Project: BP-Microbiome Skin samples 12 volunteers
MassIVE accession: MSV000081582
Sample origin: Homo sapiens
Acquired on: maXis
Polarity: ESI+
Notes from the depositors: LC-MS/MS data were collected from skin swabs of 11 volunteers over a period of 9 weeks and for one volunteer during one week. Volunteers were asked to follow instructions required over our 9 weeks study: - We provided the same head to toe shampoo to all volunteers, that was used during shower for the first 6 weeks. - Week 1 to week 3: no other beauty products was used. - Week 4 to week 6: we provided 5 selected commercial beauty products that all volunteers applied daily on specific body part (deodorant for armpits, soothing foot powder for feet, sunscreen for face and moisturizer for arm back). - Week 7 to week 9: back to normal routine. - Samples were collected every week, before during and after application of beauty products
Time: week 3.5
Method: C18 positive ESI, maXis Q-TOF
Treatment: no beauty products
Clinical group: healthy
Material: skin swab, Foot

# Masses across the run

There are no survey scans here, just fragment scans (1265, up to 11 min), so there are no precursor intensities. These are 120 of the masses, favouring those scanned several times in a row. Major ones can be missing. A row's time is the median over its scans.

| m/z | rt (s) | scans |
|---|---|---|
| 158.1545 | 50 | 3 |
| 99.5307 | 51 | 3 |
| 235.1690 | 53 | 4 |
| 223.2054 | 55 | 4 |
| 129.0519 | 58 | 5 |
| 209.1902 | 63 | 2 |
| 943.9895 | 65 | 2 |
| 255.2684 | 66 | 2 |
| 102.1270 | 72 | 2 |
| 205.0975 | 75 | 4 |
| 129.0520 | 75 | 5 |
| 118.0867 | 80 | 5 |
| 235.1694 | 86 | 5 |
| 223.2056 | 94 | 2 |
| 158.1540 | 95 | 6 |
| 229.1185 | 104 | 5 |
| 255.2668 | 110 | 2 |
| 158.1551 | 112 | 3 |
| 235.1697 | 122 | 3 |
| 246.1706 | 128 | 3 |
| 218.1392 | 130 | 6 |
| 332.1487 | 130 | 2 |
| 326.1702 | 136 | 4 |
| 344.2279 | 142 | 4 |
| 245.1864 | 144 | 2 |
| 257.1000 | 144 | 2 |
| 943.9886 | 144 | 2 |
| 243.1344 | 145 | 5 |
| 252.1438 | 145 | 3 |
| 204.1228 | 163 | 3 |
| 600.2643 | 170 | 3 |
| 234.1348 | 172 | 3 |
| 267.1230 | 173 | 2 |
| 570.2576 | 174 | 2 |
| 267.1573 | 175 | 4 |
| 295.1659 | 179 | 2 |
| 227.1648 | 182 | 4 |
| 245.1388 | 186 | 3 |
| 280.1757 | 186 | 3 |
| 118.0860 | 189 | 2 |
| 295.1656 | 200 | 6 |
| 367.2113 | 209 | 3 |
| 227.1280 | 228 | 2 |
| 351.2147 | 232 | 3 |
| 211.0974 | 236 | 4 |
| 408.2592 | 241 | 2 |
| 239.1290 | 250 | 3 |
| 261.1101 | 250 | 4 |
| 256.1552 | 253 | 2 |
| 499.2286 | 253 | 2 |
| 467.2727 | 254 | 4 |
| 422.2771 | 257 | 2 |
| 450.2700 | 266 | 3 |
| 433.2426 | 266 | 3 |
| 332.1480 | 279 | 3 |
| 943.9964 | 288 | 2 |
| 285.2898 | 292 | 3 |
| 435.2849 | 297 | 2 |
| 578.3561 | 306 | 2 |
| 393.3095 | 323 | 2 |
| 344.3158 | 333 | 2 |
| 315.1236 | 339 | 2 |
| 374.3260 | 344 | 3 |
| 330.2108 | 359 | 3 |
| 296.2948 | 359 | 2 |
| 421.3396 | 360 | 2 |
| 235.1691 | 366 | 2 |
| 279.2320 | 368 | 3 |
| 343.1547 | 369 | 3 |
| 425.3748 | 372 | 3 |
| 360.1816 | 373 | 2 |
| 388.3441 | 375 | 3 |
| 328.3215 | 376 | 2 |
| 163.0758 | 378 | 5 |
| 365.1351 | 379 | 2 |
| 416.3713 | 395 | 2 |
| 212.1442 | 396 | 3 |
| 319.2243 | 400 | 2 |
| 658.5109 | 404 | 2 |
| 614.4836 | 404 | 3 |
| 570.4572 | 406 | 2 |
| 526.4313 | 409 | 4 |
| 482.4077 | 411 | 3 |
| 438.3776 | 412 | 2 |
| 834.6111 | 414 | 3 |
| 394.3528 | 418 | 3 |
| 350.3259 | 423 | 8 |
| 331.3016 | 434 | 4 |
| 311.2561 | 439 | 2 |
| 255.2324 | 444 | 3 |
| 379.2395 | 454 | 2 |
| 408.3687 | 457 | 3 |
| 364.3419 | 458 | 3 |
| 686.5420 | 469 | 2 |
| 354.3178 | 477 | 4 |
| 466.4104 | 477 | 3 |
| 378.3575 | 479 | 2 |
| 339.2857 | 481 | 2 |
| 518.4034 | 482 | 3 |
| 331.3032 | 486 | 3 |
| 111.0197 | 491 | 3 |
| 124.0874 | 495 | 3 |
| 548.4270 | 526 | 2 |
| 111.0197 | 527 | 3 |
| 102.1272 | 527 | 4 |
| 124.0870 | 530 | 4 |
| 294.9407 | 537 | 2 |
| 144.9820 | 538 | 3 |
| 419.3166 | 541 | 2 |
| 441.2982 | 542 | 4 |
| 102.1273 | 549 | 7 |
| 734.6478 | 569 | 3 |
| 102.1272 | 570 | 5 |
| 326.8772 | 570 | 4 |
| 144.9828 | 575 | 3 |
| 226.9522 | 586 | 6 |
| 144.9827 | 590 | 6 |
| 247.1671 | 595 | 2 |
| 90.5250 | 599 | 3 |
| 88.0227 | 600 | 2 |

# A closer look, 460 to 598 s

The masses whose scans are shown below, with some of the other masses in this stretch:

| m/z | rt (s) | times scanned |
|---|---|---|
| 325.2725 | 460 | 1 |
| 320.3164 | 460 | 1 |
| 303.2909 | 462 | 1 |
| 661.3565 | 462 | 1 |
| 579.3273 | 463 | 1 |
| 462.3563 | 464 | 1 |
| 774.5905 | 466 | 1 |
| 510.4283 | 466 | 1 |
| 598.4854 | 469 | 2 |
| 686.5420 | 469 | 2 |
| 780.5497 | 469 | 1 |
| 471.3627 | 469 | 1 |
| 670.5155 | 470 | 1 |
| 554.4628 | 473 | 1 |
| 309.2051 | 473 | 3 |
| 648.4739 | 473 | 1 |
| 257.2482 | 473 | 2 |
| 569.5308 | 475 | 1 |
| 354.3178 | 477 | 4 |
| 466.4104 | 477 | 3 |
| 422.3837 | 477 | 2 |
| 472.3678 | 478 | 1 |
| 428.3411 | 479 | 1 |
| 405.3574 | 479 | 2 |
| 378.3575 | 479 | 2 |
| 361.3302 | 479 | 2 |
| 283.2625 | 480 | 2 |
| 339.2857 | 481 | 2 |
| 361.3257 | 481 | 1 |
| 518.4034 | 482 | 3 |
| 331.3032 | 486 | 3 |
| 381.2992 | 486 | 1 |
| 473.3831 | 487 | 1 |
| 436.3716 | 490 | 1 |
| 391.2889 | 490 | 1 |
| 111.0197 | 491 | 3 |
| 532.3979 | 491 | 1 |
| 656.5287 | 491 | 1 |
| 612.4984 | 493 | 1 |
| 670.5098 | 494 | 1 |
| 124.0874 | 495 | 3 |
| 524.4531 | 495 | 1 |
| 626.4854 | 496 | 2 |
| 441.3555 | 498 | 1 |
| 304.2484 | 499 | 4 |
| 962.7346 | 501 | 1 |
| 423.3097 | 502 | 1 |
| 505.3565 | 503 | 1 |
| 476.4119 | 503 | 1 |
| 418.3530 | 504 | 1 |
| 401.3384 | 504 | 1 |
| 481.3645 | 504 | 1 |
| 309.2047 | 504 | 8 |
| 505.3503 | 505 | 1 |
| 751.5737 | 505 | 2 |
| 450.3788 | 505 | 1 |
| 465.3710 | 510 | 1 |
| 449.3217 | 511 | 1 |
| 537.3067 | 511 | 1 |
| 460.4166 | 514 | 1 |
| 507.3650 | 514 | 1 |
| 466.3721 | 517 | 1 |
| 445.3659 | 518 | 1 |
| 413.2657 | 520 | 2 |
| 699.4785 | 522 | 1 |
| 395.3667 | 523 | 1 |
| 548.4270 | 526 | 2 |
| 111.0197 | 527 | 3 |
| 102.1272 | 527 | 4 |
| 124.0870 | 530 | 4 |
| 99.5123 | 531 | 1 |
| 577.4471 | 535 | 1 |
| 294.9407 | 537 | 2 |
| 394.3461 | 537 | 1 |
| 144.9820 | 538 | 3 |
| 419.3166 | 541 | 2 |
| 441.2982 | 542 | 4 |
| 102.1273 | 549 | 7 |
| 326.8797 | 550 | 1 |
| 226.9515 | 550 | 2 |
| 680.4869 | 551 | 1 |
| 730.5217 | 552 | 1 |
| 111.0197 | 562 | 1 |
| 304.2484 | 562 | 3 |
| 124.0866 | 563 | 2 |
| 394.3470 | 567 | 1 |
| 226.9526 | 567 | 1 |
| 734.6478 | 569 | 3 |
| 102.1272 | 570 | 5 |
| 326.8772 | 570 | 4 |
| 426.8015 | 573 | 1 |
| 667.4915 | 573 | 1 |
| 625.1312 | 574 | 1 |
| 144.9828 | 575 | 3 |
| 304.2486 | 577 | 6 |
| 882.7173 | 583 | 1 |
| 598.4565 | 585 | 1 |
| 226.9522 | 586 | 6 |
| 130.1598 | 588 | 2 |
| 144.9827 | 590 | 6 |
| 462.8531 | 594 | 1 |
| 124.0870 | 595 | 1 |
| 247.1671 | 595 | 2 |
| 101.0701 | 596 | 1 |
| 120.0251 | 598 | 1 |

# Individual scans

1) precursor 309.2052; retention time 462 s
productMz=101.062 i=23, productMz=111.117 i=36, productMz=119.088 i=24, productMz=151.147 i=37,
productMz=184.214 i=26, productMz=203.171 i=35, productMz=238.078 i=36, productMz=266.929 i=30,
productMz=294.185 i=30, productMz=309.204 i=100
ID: Ion formula probably C16H30NaO4+. This ion alone may not settle the call. Some main peaks are unassigned, so the spectrum may be mixed.

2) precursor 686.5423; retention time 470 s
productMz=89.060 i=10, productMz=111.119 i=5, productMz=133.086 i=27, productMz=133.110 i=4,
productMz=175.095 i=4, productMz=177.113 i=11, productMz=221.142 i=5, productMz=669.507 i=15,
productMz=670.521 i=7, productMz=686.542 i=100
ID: Assigned ions: 177.113 C8H17O4+, 133.086 C6H13O3+. [M+NH4]+ of C35H72O11; a weak lead is CCCCCCCCCCCCCCCOCCOCCOCCOCCOCCOCCOCCOCCOCCOCCO or something close to it.

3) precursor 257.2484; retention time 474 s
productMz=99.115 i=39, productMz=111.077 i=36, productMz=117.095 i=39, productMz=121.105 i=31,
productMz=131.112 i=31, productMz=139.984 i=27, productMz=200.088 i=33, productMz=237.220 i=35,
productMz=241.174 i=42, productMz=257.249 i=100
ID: The ion is C16H33O2+. A better scan would help confirm this. Some main peaks are unassigned, so the spectrum may be mixed.

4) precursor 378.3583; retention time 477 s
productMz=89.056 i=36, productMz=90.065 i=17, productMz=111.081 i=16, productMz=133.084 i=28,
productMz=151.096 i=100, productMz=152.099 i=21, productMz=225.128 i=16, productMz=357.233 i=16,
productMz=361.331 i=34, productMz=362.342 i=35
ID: Mass differences fit NH3 to 361.331. Peaks explained: 361.331 C21H45O4+, 151.096 C6H15O4+, 111.081 C7H11O+. Ion C21H48NO4+, likely [M+NH4]+ of C21H44O4; structure open. Some main peaks are unassigned, so the spectrum may be mixed.

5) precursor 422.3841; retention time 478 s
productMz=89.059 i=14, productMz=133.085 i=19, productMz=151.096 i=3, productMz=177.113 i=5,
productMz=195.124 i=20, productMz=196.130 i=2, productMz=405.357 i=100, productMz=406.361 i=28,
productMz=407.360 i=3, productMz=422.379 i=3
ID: Mass differences fit NH3 to 405.357. [M+NH4]+ of C23H48O5; a weak lead is 2-[2-[2-(2-pentadecoxyethoxy)ethoxy]ethoxy]ethanol, CCCCCCCCCCCCCCCOCCOCCOCCOCCO or something close to it. Likely class: Organooxygen compounds.

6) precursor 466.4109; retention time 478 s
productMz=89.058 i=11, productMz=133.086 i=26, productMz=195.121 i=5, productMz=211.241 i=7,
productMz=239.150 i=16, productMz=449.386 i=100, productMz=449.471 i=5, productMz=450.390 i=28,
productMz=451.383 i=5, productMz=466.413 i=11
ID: Mass differences fit NH3 to 449.386. Peaks explained: 449.386 C25H53O6+, 239.150 C10H23O6+, 211.241 C15H31+, 195.121 C8H19O5+. [M+NH4]+ of C25H52O6; a weak lead is CCCCCCCCCCCCCCCOCCOCCOCCOCCOCCO or something close to it. Likely class: Organooxygen compounds.

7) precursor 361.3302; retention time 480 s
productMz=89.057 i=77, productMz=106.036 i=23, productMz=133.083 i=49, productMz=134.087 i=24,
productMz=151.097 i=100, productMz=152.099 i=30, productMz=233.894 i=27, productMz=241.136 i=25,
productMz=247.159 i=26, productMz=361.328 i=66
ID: Appears at about the same time as scan 4, and together they fit one molecule, C21H44O4, as [M+NH4]+ there and [M+H]+ here. So this ion is probably C21H45O4+.

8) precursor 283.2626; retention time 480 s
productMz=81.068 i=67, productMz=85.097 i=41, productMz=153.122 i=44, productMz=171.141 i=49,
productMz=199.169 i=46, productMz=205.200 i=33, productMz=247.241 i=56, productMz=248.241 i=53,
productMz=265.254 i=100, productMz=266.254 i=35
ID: Mass differences fit 2 H2O to 247.241. Assigned product ions: 265.254 C18H33O+, 247.241 C18H31+, 199.169 C12H23O2+. The ion is C18H35O2+. Some main peaks are unassigned, so the spectrum may be mixed.

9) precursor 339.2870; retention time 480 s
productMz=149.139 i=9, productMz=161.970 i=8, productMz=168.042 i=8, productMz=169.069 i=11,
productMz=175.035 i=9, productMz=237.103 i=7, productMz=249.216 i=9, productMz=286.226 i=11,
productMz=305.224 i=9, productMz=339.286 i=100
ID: The ion is C19H40NaO3+. This ion alone may not settle the call.

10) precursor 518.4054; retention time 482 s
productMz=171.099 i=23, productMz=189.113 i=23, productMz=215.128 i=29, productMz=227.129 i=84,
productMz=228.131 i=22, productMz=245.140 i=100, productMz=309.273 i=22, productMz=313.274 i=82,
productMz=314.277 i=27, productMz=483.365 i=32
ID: Mass differences fit H2O + NH3 to 483.365. Fragment formulas: 245.140 C12H21O5+, 227.129 C12H19O4+. Ion formula probably C28H56NO7+.

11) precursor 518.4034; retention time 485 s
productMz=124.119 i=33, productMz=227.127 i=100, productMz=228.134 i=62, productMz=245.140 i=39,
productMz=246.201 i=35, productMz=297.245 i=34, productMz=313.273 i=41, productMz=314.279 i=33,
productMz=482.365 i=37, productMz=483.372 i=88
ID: The ion is C28H56NO7+. A better scan would help confirm this. Some main peaks are unassigned, so the spectrum may be mixed.

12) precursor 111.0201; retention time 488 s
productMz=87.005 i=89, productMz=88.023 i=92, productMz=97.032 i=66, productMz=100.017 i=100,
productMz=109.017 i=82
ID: Ion formula probably C2H8O3P+. A better scan would help confirm this. Some main peaks are unassigned, so the spectrum may be mixed.

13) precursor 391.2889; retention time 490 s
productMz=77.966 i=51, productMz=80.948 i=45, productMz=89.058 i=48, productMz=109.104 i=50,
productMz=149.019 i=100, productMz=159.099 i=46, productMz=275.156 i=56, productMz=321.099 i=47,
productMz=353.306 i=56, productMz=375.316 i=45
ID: Small ions: 89.058 C4H9O2+. Commonly read as 89.058 (polyethylene glycol unit), though other structures fit. No formula scored well. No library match.

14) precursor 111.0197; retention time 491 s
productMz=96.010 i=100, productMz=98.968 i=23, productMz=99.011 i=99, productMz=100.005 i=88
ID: Ion formula probably C2H8O3P+. A better scan would help confirm this. Some main peaks are unassigned, so the spectrum may be mixed.

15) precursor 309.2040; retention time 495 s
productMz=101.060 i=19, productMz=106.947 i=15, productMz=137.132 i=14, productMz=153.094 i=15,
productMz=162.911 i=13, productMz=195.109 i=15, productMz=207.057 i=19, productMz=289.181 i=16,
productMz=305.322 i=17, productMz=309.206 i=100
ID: Ion formula probably C16H30NaO4+. This ion alone may not settle the call.

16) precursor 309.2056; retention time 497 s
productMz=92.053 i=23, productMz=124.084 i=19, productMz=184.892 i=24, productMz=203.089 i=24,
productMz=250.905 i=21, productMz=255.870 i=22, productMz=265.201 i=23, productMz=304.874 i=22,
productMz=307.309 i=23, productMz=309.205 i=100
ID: Ion formula probably C16H30NaO4+. This ion alone may not settle the call. Some main peaks are unassigned, so the spectrum may be mixed.

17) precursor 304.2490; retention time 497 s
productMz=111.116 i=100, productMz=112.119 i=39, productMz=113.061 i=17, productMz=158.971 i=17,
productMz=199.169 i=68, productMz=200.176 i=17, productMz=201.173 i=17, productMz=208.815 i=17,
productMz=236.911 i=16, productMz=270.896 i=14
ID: Fragment formulas: 199.169 C12H23O2+, 113.061 C6H9O2+, 111.116 C8H15+. Ion formula probably C16H34NO4+.

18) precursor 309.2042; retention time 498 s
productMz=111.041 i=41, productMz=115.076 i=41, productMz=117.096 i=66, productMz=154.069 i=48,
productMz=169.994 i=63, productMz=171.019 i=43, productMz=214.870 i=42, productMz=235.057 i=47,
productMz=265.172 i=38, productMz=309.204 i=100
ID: Ion formula probably C16H30NaO4+. This ion alone may not settle the call. Some main peaks are unassigned, so the spectrum may be mixed.

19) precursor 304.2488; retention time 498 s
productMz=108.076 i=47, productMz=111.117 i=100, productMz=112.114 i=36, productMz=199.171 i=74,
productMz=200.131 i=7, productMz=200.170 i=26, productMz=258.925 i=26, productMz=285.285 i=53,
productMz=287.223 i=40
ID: Mass differences fit NH3 to 287.223. Assigned product ions: 287.223 C16H31O4+, 199.171 C12H23O2+, 111.117 C8H15+. Ion formula probably C16H34NO4+.

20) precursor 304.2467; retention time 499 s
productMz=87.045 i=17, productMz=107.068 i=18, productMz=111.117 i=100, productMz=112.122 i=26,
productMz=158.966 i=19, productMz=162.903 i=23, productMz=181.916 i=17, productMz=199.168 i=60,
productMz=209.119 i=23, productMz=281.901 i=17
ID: Ion formula probably C16H34NO4+. A better scan would help confirm this. Some main peaks are unassigned, so the spectrum may be mixed.

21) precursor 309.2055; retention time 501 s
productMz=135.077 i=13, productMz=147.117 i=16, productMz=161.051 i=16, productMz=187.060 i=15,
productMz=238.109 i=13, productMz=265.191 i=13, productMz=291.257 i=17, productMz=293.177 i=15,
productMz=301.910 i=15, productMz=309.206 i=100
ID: Ion formula probably C16H30NaO4+. This ion alone may not settle the call.

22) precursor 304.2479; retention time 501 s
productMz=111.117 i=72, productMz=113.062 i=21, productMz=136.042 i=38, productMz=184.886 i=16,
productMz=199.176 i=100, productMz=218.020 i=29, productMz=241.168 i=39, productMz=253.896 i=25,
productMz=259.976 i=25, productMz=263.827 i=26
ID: Ion formula probably C16H34NO4+. A better scan would help confirm this. Some main peaks are unassigned, so the spectrum may be mixed.

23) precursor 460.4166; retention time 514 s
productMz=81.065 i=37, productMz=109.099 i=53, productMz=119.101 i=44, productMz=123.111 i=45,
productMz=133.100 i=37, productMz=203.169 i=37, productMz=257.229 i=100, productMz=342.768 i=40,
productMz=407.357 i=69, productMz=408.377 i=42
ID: Ion formula probably C30H54NO2+. A better scan would help confirm this. Some main peaks are unassigned, so the spectrum may be mixed.

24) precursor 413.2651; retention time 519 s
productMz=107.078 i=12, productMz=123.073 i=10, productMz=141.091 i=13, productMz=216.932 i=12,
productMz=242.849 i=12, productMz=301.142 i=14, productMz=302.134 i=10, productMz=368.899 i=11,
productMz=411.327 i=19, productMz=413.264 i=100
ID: The ion is C24H38NaO4+. A better scan would help confirm this.

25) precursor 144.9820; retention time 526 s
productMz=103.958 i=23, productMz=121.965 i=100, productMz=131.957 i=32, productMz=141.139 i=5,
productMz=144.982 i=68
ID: Reads as iron adduct ion (FeC3H7NO2+).

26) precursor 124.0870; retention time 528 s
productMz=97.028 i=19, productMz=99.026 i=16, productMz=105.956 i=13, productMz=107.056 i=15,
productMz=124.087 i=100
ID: Ion formula probably C6H10N3+.

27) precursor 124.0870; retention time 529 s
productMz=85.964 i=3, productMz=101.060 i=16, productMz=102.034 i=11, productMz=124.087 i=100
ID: Ion formula probably C6H10N3+. A better scan would help confirm this.

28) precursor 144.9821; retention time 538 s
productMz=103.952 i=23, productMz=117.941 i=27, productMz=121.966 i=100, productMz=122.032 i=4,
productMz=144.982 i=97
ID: Ion formula probably C5H2N2NaS+. A better scan would help confirm this. Some main peaks are unassigned, so the spectrum may be mixed.

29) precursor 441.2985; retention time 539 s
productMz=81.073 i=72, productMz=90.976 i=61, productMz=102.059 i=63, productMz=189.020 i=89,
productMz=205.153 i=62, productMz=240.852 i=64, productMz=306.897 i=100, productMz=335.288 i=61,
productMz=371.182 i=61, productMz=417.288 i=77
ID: Ion formula probably C26H42NaO4+. This ion alone may not settle the call. Some main peaks are unassigned, so the spectrum may be mixed.

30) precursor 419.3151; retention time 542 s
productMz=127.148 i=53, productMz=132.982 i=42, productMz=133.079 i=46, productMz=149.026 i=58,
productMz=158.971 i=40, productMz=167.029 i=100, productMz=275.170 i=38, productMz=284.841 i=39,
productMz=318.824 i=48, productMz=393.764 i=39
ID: Ion formula probably C26H43O4+. Some main peaks are unassigned, so the spectrum may be mixed.

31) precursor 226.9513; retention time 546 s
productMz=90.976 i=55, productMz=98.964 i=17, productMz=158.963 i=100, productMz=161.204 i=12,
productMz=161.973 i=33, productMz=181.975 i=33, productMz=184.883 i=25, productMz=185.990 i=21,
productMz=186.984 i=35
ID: Reads as salt cluster ion. A better scan would help confirm this.

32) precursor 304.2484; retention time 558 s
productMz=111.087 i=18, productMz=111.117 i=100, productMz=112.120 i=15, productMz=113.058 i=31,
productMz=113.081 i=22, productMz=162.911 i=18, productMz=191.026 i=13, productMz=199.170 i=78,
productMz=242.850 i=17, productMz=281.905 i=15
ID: Assigned ions: 199.170 C12H23O2+, 111.117 C8H15+. Ion formula probably C16H34NO4+. Some main peaks are unassigned, so the spectrum may be mixed.

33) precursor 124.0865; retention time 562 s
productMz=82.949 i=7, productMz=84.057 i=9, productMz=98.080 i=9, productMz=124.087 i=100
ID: The ion is C6H10N3+. A better scan would help confirm this.

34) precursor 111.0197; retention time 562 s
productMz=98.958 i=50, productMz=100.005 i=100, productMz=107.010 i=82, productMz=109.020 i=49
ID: Ion formula probably C2H8O3P+. A better scan would help confirm this. Some main peaks are unassigned, so the spectrum may be mixed.

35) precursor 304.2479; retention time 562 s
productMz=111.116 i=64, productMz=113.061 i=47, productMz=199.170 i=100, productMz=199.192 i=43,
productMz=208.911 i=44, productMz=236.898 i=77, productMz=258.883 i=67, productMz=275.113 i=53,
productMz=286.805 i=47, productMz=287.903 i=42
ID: Ion formula probably C16H34NO4+. A better scan would help confirm this. Some main peaks are unassigned, so the spectrum may be mixed.

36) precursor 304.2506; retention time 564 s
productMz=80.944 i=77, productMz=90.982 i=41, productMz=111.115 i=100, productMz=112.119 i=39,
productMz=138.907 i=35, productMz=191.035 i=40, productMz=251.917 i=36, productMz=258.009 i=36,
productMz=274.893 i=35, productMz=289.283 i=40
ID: Ion formula probably C16H34NO4+. A better scan would help confirm this. Some main peaks are unassigned, so the spectrum may be mixed.

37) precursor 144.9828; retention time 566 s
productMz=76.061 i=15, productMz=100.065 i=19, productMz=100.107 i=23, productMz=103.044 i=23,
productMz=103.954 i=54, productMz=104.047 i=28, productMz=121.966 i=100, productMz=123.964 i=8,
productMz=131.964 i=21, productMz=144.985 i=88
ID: Reads as inorganic or metal-containing ion.

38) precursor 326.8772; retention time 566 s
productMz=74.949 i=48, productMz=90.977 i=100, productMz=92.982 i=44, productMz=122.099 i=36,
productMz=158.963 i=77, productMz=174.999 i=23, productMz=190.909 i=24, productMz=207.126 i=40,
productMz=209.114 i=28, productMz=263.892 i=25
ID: Reads as inorganic or metal-containing ion. A better scan would help confirm this.

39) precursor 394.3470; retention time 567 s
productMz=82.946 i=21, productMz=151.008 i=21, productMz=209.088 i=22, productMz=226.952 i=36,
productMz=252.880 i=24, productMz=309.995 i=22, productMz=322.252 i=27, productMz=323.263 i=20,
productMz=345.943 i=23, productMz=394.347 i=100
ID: The ion is C28H44N+. A better scan would help confirm this. Some main peaks are unassigned, so the spectrum may be mixed.

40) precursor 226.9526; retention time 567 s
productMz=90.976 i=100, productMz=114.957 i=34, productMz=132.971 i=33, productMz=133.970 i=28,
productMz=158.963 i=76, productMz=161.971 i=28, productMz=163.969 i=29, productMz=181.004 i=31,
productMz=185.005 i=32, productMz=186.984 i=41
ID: Reads as salt cluster ion. A better scan would help confirm this.

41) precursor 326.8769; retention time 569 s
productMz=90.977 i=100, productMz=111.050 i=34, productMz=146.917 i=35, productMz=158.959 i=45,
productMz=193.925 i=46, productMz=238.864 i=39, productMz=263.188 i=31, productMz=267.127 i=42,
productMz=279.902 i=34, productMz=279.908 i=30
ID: Reads as inorganic or metal-containing ion. A better scan would help confirm this.

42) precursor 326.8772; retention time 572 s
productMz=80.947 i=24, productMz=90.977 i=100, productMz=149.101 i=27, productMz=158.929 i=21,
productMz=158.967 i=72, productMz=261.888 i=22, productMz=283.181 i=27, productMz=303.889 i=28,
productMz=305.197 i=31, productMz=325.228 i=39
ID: Reads as inorganic or metal-containing ion. A better scan would help confirm this.

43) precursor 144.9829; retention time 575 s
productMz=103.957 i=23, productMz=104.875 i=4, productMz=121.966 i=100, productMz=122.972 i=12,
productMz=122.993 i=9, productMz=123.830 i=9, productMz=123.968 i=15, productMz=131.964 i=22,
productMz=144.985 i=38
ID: Ion formula probably C5H2N2NaS+. A better scan would help confirm this. Some main peaks are unassigned, so the spectrum may be mixed.

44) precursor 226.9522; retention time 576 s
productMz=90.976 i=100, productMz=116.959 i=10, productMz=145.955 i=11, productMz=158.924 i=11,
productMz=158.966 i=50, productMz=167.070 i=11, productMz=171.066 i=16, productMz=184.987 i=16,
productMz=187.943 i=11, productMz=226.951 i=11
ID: Reads as salt cluster ion.

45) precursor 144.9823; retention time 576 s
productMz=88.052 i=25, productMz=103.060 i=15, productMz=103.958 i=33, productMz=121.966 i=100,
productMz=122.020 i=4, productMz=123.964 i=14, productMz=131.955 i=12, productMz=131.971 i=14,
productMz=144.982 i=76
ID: Reads as inorganic or metal-containing ion.

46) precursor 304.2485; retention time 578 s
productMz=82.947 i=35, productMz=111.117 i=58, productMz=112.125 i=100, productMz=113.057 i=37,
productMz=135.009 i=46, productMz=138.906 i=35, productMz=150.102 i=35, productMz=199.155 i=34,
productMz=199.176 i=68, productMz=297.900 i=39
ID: Small ions: 111.117 C8H15+. No formula scored well. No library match.

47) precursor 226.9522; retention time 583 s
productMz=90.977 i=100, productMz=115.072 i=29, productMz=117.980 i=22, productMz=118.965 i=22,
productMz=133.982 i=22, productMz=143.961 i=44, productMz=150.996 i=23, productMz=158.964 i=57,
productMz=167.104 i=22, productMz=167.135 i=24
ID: Reads as salt cluster ion. A better scan would help confirm this.

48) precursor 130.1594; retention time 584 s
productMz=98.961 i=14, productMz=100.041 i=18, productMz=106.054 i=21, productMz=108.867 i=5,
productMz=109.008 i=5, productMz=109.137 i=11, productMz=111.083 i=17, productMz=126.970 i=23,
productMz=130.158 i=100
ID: Ion formula probably C8H20N+.

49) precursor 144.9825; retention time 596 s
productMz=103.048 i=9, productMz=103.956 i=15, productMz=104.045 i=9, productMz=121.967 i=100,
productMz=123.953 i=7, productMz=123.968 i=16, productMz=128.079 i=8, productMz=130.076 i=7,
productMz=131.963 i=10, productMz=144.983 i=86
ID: Reads as inorganic or metal-containing ion.

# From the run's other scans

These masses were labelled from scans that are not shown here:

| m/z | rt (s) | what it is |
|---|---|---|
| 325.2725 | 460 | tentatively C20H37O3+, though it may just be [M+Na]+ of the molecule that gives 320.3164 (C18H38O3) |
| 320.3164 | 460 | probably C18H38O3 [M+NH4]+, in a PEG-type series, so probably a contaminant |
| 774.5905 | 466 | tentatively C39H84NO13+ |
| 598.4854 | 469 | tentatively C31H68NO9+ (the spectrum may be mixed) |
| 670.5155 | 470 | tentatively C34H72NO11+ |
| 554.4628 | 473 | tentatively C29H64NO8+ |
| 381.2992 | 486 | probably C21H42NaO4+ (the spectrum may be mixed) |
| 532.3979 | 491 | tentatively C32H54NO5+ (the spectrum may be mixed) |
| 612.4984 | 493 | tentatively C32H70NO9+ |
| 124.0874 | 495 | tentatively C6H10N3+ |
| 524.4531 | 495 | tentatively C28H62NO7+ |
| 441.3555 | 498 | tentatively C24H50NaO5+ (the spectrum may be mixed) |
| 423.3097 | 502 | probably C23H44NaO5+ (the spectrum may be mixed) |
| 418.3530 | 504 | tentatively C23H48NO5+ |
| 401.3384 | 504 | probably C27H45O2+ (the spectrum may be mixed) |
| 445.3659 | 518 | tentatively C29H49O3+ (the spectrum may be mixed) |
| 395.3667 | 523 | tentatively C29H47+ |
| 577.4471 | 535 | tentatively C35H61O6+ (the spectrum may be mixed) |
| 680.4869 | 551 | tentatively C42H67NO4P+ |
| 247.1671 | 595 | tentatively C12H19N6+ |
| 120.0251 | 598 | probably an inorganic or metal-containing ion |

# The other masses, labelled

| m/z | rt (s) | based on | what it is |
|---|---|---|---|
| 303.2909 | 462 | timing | probably [M+H]+ of the molecule that gives 320.3164 (C18H38O3), in a PEG-type series, so probably a contaminant |
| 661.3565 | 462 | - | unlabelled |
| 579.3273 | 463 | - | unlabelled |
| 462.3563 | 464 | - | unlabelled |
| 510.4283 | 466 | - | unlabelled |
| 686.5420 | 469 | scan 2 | tentatively CCCCCCCCCCCCCCCOCCOCCOCCOCCOCCOCCOCCOCCOCCOCCO or an isomer, C35H72O11 [M+NH4]+, usually a lab contaminant |
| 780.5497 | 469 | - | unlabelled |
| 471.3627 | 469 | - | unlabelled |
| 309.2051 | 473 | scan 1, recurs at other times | tentatively C16H30NaO4+ (the spectrum may be mixed) (perhaps background, or a peak's tail) |
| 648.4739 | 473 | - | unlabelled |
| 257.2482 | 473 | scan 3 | probably C16H33O2+ (the spectrum may be mixed) |
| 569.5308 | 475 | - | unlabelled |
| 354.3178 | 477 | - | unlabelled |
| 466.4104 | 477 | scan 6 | tentatively CCCCCCCCCCCCCCCOCCOCCOCCOCCOCCO or an isomer, C25H52O6 [M+NH4]+, usually a lab contaminant |
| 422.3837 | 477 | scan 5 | tentatively 2-[2-[2-(2-pentadecoxyethoxy)ethoxy]ethoxy]ethanol or an isomer, C23H48O5 [M+NH4]+, usually a lab contaminant |
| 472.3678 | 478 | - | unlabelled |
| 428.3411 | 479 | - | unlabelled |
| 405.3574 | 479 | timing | probably [M+H]+ of the molecule that gives 422.3837 (C23H48O5), usually a lab contaminant |
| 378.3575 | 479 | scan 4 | probably C21H44O4 [M+NH4]+ (the spectrum may be mixed) |
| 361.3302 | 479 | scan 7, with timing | probably [M+H]+ of the molecule that gives 378.3575 (C21H44O4) |
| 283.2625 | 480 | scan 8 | probably C18H35O2+ (the spectrum may be mixed) |
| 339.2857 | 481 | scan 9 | probably C19H40NaO3+ |
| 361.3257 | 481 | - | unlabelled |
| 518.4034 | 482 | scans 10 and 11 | tentatively C28H56NO7+ |
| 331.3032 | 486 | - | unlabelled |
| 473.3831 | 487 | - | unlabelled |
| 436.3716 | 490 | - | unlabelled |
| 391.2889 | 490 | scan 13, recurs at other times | unlabelled (perhaps background, or a peak's tail) |
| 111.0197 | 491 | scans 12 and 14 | tentatively C2H8O3P+ (the spectrum may be mixed) |
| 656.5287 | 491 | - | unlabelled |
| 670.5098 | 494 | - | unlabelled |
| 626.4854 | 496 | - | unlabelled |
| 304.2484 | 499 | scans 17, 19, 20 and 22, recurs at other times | tentatively C16H34NO4+ (perhaps background, or a peak's tail) |
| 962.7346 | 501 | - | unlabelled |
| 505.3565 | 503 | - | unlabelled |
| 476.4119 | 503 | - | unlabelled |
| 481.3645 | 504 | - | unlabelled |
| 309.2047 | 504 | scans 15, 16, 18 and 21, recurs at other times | tentatively C16H30NaO4+ (perhaps background, or a peak's tail) |
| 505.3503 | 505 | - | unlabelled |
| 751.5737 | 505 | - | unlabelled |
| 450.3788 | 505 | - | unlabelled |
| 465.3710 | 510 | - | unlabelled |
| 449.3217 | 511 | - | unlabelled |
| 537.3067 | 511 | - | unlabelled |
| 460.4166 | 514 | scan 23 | tentatively C30H54NO2+ (the spectrum may be mixed) |
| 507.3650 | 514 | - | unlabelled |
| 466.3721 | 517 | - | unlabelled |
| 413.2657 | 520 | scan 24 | probably C24H38NaO4+ |
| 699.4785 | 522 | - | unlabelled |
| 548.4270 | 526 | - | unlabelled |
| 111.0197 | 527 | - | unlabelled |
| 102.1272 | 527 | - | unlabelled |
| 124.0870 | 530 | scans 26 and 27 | tentatively C6H10N3+ |
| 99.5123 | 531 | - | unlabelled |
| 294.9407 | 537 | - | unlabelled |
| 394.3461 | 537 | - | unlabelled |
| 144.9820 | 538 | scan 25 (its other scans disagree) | probably an iron adduct ion |
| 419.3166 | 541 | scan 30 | tentatively C26H43O4+ (the spectrum may be mixed) |
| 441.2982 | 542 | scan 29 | tentatively C26H42NaO4+ (the spectrum may be mixed) |
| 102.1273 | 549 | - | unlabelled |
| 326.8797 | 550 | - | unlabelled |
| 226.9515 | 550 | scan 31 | probably a salt cluster ion |
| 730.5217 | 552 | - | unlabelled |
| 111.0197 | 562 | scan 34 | tentatively C2H8O3P+ (the spectrum may be mixed) |
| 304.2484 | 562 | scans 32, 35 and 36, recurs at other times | tentatively C16H34NO4+ (the spectrum may be mixed) (perhaps background, or a peak's tail) |
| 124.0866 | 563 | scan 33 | probably C6H10N3+ |
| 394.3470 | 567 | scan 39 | probably C28H44N+ (the spectrum may be mixed) |
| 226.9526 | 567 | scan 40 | probably a salt cluster ion |
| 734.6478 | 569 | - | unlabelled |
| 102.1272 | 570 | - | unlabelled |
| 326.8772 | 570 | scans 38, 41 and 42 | probably an inorganic or metal-containing ion |
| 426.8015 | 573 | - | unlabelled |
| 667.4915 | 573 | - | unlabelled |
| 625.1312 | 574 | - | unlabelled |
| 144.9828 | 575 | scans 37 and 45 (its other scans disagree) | probably an inorganic or metal-containing ion |
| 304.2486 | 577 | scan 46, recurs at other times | unlabelled (perhaps background, or a peak's tail) |
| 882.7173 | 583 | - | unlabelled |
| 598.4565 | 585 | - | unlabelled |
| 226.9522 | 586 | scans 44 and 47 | probably a salt cluster ion |
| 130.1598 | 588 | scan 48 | tentatively C8H20N+ |
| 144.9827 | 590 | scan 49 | probably an inorganic or metal-containing ion |
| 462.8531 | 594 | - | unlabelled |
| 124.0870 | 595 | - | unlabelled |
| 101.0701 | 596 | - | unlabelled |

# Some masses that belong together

- At 460 s, 2 masses probably come from one molecule, C18H38O3, in a PEG-type series, so probably a contaminant: 320.3164 [M+NH4]+ and 303.2909 [M+H]+.
- At 477 s, 2 masses probably come from one molecule, tentatively 2-[2-[2-(2-pentadecoxyethoxy)ethoxy]ethoxy]ethanol or an isomer (C23H48O5), usually a lab contaminant: 422.3837 [M+NH4]+ and 405.3574 [M+H]+.
- At 479 s, 2 masses probably come from one molecule, C21H44O4: 378.3575 [M+NH4]+ and 361.3302 [M+H]+.